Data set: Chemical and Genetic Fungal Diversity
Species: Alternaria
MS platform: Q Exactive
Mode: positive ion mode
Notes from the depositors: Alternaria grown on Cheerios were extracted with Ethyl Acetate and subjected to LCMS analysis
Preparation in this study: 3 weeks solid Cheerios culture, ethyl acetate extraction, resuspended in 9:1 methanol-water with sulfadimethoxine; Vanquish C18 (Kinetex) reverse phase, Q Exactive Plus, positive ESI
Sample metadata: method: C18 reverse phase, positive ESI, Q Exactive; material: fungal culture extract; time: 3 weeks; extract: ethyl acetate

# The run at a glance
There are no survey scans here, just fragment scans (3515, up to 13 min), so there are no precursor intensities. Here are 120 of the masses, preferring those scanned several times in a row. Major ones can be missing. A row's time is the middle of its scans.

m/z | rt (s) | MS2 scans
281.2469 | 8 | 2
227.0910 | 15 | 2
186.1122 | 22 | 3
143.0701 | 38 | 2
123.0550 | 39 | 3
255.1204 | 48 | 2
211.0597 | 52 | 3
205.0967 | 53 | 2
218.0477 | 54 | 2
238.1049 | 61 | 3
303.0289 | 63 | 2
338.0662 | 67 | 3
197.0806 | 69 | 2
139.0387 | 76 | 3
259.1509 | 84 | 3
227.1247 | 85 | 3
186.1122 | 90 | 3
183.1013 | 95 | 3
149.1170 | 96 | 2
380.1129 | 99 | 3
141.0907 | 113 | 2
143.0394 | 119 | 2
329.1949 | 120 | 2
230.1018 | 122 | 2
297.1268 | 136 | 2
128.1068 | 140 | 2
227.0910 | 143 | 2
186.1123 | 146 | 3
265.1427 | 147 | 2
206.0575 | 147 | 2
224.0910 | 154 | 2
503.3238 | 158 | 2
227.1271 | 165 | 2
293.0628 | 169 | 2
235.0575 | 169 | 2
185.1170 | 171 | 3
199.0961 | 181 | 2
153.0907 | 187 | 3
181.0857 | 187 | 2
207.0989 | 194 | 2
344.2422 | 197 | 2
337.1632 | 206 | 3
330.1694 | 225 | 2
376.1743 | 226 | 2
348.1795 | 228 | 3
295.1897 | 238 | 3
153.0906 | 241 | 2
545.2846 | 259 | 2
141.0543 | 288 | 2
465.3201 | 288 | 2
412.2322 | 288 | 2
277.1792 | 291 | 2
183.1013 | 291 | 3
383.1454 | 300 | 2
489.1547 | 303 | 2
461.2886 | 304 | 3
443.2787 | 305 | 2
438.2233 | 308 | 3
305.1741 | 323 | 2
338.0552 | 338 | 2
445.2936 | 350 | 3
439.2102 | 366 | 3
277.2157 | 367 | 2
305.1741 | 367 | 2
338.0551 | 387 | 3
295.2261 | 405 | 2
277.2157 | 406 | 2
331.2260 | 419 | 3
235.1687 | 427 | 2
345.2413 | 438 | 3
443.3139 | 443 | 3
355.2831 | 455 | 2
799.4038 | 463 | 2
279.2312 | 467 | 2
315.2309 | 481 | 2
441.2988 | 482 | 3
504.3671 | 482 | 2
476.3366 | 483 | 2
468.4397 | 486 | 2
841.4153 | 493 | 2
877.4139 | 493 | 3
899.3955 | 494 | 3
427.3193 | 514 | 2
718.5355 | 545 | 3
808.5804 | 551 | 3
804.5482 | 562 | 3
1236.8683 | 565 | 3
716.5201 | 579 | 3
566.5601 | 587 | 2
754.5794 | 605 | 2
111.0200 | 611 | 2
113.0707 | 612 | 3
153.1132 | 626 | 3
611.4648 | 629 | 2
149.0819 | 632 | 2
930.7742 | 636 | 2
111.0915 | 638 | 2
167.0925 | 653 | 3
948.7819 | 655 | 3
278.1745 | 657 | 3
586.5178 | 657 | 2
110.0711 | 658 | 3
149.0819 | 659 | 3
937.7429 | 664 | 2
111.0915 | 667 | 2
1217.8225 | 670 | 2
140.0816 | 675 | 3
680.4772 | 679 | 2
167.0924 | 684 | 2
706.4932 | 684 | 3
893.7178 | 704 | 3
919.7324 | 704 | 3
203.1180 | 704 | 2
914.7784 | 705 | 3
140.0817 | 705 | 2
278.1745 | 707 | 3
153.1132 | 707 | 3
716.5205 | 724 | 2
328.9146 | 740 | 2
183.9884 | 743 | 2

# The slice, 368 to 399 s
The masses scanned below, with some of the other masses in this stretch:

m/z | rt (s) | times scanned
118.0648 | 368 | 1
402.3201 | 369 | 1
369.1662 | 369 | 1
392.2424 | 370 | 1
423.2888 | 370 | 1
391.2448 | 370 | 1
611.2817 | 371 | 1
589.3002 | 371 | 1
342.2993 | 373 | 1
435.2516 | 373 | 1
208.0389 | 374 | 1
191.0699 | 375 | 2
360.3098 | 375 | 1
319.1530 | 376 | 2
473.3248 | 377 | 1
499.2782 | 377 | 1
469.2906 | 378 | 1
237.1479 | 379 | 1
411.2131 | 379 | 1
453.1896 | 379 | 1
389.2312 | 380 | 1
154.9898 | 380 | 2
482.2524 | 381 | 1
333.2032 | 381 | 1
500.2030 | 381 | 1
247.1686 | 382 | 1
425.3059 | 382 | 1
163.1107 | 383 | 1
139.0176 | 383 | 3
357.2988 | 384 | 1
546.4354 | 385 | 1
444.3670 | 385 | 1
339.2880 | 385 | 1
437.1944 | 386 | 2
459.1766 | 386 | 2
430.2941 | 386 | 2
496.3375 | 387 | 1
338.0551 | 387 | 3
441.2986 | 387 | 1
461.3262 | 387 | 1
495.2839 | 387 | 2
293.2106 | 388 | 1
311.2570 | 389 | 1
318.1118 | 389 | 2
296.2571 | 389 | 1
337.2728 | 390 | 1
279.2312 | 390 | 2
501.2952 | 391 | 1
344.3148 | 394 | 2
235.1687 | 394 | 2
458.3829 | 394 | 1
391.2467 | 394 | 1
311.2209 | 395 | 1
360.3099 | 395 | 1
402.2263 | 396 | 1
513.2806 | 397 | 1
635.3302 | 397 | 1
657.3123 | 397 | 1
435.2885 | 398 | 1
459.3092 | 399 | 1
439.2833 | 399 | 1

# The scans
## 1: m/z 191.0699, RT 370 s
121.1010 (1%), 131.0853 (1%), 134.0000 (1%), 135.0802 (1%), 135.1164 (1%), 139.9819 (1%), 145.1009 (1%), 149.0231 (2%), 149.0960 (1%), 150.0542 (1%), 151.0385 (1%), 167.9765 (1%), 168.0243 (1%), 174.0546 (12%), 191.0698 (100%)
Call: Reads as calcium adduct ion (CaC5H15N2O3+). Estimated probability 0.74.

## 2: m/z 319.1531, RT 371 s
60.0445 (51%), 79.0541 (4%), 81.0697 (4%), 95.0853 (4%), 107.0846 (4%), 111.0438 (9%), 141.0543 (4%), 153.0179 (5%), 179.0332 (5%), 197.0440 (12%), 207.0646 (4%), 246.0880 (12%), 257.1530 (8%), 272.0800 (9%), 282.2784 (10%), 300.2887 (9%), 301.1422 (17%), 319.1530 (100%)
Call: Best ion formula, uncertain: C18H23O5+.

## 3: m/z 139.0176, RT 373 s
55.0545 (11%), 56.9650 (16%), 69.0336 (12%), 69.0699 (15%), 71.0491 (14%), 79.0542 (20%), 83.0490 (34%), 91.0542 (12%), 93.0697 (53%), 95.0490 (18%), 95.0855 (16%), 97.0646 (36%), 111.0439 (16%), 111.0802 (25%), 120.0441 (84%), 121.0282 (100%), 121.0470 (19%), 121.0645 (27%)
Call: Reads as calcium adduct ion (CaC4H7N2O+). A better scan would help confirm this. Estimated probability 0.77.

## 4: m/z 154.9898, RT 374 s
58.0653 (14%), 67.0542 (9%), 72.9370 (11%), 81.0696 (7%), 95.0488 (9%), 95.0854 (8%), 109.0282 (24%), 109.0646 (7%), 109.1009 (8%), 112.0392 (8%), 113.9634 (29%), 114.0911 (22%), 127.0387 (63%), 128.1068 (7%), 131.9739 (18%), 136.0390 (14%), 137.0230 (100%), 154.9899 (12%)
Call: Reads as iron adduct ion (FeC4H7N2O+). A better scan would help confirm this. Estimated probability 0.91.

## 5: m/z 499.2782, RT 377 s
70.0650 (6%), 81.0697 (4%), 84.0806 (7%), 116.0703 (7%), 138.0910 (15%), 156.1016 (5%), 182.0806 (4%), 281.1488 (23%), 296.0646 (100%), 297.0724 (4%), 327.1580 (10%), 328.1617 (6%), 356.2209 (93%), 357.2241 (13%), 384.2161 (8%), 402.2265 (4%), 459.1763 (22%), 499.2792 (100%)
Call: Ion C28H39N2O6+, likely [M+H]+ of C28H38N2O6; structure open. Estimated probability 0.84. Class: Carboxylic acids and derivatives. A better scan would help confirm this.

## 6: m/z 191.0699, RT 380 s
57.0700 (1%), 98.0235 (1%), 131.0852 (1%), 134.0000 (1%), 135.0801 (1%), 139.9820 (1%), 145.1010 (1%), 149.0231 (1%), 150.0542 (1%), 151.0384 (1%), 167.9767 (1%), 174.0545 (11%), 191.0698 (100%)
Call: Reads as calcium adduct ion (CaC5H15N2O3+). Estimated probability 0.74.

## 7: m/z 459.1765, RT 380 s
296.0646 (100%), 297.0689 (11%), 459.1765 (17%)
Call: Ion C26H28NaO6+, likely [M+Na]+ of C26H28O6; structure open. Estimated probability 0.86.

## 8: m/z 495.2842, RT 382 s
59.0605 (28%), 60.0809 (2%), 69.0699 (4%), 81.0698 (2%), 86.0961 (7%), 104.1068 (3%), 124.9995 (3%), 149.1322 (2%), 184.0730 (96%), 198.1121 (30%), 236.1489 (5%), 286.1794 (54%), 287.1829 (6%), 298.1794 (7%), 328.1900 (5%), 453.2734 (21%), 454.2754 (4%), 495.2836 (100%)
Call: Candidate ion formulas, none certain: C29H39N2O5+ 0.66. Under C29H39N2O5+: fragments: 286.1794 C18H24NO2+, 198.1121 C10H16NO3+. Losses from the precursor: C2H2O to 453.2734.

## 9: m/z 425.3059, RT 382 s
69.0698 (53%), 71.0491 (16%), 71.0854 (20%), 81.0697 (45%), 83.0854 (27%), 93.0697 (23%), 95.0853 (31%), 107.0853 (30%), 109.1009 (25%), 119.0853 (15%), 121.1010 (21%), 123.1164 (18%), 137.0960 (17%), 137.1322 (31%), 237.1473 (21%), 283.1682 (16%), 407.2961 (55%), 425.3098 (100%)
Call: Candidate ion formulas, none certain: C25H45O3S+ 0.16. Losses from the precursor: H2O to 407.2961. Low-mass fragments fit 137.1322 C10H17+, 107.0853 C8H11+, 95.0853 C7H11+, 81.0697 C6H9+, 69.0698 C5H9+.

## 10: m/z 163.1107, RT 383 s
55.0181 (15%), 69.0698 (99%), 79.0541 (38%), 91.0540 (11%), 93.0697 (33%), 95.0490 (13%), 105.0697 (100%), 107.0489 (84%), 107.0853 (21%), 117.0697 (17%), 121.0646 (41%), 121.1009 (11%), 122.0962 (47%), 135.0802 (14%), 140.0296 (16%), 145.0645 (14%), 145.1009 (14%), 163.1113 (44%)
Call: Assigned ions: 121.0646 C8H9O+, 107.0489 C7H7O+, 105.0697 C8H9+, 93.0697 C7H9+, 79.0541 C6H7+, 69.0698 C5H9+. The ion is C11H15O+. Estimated probability 1.00.

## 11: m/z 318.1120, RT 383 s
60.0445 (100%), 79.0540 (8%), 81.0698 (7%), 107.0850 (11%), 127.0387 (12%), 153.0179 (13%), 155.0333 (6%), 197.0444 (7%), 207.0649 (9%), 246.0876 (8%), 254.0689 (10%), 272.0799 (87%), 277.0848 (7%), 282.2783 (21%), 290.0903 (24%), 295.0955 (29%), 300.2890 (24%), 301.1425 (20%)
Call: Low-mass fragments fit 127.0387 C6H7O3+, 107.0850 C8H11+, 81.0698 C6H9+, 79.0540 C6H7+, 60.0445 C2H6NO+.

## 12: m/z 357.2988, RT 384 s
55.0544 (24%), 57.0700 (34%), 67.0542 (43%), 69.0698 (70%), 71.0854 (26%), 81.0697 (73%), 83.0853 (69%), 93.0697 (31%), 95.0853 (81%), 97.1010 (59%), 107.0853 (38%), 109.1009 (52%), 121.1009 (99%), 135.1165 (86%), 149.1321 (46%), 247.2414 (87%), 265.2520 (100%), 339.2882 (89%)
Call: MG 18:1, C21H40O4, [M+H]+ (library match). Belongs to monoacylglycerol.

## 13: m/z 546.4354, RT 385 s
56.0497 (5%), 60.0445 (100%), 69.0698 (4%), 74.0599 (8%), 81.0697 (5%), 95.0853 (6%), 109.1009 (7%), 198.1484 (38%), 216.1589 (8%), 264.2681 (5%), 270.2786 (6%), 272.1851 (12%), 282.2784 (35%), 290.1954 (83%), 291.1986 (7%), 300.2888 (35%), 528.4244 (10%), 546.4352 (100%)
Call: Fragment formulas: 290.1954 C14H28NO5+, 282.2784 C18H36NO+, 198.1484 C11H20NO2+, 60.0445 C2H6NO+. Ion C30H60NO7+, likely [M+H]+ of C30H59NO7; structure open. Estimated probability 0.92.

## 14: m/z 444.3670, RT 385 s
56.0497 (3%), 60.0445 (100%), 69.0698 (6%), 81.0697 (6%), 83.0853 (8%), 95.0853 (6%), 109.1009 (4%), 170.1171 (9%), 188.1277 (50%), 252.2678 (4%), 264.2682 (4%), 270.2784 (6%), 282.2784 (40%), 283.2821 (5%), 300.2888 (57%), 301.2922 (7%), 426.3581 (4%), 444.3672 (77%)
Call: The ion is C25H50NO5+. Estimated probability 0.94.

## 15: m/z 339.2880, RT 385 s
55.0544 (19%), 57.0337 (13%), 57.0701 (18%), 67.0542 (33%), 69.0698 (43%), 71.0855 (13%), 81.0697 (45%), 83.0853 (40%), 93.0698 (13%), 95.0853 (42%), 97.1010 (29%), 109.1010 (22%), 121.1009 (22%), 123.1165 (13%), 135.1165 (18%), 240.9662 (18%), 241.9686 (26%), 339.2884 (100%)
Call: Appears at about the same time as scan 12, and together they fit one molecule, C21H40O4, as [M+H]+ there and [M+H-H2O]+ here. That would make the ion C21H39O3+.

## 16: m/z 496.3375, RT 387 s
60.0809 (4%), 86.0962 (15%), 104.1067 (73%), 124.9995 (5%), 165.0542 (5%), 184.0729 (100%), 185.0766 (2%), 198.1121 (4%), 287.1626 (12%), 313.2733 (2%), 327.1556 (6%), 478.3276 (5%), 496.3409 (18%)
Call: Peaks explained: 184.0729 C5H15NO4P+, 104.1067 C5H14NO+. LPC 16:0, C24H50NO7P, [M+H]+; lysophosphatidylcholine by its class-specific fragments.

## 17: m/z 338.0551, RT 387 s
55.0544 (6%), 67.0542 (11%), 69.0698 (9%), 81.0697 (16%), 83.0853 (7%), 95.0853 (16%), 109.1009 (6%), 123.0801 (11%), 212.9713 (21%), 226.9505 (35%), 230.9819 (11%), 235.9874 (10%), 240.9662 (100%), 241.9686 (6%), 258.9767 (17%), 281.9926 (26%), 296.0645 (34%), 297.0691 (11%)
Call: Likely inorganic or metal-containing ion. A better scan would help confirm this. Estimated probability 0.78.

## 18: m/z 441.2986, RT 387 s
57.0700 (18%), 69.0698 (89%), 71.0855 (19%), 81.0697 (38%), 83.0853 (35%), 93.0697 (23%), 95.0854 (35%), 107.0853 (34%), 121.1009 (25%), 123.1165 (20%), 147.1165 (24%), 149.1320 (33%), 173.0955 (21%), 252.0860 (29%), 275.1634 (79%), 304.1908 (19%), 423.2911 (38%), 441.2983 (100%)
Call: Fragments: 275.1634 C17H23O3+, 95.0854 C7H11+, 81.0697 C6H9+, 69.0698 C5H9+. The ion is C28H41O4+. Estimated probability 0.99.

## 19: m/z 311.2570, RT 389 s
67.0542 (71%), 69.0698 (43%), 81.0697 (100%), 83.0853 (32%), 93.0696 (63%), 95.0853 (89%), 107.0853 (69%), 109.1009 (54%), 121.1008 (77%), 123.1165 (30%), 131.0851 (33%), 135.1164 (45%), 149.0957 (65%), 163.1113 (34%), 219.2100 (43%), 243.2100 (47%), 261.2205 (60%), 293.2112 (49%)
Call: The ion is C19H35O3+. Estimated probability 1.00.

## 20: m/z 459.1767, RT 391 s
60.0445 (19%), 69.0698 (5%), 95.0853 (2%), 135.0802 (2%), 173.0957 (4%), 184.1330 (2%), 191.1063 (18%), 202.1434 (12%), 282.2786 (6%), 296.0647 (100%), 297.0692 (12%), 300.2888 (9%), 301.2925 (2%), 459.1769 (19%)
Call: Ion C26H28NaO6+, likely [M+Na]+ of C26H28O6; structure open. A better scan would help confirm this. Estimated probability 0.80.

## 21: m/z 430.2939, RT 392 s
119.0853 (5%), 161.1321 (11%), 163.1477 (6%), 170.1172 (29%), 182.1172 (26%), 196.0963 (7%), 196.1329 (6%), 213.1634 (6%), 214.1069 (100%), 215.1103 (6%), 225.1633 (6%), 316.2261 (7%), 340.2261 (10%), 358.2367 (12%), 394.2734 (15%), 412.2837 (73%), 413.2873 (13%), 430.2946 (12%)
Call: The precursor loses H2O (water) to 412.2837. [M+H]+ of C26H39NO4; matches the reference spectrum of CCC(C)c1c(O)c(C(=O)C2C3C(C)CC(C)CC3C=CC2C2(C)OC2C)c(O)n1C.

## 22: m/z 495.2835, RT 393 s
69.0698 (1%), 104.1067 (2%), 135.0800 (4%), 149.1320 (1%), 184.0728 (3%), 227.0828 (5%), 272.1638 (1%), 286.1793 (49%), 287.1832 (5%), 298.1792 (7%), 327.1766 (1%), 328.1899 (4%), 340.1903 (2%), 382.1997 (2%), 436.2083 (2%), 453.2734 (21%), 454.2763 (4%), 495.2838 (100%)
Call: Assigned ions: 453.2734 C27H37N2O4+, 298.1792 C19H24NO2+, 286.1793 C18H24NO2+. The ion is C29H39N2O5+. Estimated probability 0.94.

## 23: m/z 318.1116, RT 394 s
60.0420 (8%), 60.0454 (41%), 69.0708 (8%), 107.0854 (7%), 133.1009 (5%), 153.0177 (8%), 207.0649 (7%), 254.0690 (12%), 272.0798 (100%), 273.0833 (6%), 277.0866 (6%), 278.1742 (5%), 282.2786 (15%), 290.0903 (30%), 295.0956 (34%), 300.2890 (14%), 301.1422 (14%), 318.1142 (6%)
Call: Low-mass fragments fit 133.1009 C10H13+, 107.0854 C8H11+.

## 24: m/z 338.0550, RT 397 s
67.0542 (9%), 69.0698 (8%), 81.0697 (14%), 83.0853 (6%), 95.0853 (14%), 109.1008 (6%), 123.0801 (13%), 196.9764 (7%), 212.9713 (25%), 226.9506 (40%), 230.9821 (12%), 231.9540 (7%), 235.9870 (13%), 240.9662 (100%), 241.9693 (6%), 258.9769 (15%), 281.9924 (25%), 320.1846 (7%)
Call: Likely inorganic or metal-containing ion. Estimated probability 0.80.

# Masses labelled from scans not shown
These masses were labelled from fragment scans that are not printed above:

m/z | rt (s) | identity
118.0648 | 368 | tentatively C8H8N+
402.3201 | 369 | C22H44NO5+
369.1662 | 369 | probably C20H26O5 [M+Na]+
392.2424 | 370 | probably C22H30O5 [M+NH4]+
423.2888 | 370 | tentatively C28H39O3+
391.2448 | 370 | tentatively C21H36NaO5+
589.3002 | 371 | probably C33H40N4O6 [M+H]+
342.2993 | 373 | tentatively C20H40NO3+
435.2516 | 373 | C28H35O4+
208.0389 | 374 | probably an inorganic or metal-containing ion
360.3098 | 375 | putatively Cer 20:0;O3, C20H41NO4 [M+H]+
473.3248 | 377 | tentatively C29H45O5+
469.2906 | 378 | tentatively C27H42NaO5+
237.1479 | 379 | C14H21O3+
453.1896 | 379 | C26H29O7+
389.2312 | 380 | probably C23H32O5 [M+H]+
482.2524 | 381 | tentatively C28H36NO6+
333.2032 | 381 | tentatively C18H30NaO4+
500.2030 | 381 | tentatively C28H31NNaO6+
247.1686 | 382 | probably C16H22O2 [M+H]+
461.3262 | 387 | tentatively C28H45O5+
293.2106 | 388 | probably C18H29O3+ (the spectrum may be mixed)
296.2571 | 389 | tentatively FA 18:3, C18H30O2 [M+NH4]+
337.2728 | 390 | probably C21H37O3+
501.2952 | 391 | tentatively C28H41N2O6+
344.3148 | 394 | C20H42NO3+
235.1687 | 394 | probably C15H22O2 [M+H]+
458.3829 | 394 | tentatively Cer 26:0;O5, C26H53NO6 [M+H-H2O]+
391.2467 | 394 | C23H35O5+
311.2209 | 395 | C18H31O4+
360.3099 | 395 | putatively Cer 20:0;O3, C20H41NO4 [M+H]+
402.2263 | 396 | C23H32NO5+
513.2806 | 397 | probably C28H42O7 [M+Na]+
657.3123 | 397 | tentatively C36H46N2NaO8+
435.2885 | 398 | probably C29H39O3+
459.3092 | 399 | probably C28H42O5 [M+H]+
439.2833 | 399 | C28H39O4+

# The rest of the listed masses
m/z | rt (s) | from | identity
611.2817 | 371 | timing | probably [M+Na]+ of the molecule that gives 589.3002 (C33H40N4O6)
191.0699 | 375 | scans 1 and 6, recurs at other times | probably a calcium adduct ion (perhaps background, or a peak's tail)
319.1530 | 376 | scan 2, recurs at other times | tentatively C18H23O5+ (perhaps background, or a peak's tail)
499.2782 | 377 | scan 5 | probably C28H38N2O6 [M+H]+
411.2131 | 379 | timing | probably [M+Na]+ of the molecule that gives 389.2312 (C23H32O5)
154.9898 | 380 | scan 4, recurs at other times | probably an iron adduct ion (perhaps background, or a peak's tail)
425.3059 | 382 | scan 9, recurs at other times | no label (perhaps background, or a peak's tail)
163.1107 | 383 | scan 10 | C11H15O+
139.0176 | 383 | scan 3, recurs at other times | probably a calcium adduct ion (perhaps background, or a peak's tail)
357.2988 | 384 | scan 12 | putatively MG 18:1, C21H40O4 [M+H]+
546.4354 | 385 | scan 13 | probably C30H59NO7 [M+H]+
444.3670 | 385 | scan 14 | C25H50NO5+
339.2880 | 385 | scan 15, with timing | probably [M+H-H2O]+ of the molecule that gives 357.2988 (putatively MG 18:1)
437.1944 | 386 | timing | probably [M+H]+ of the molecule that gives 459.1766 (C26H28O6)
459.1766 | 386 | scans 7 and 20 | probably C26H28O6 [M+Na]+
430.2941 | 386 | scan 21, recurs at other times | putatively CCC(C)c1c(O)c(C(=O)C2C3C(C)CC(C)CC3C=CC2C2(C)OC2C)c(O)n1C, C26H39NO4 [M+H]+ (perhaps background, or a peak's tail)
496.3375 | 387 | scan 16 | LPC 16:0, C24H50NO7P [M+H]+
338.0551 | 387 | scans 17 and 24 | probably an inorganic or metal-containing ion
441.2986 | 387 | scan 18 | C28H41O4+
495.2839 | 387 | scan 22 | C29H39N2O5+
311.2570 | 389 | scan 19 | C19H35O3+
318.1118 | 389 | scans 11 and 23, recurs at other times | no label (perhaps background, or a peak's tail)
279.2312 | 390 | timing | probably [M+H]+ of the molecule that gives 296.2571 (tentatively FA 18:3)
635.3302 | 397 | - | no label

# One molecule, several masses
- At 371 s, 2 masses probably come from one molecule, C33H40N4O6: 589.3002 [M+H]+ and 611.2817 [M+Na]+.
- At 380 s, 2 masses probably come from one molecule, C23H32O5: 389.2312 [M+H]+ and 411.2131 [M+Na]+.
- At 384 s, 2 masses probably come from one molecule, putatively MG 18:1 (C21H40O4): 357.2988 [M+H]+ and 339.2880 [M+H-H2O]+.
- At 386 s, 2 masses probably come from one molecule, C26H28O6: 459.1766 [M+Na]+ and 437.1944 [M+H]+.
- At 389 s, 2 masses probably come from one molecule, tentatively FA 18:3 (C18H30O2): 296.2571 [M+NH4]+ and 279.2312 [M+H]+.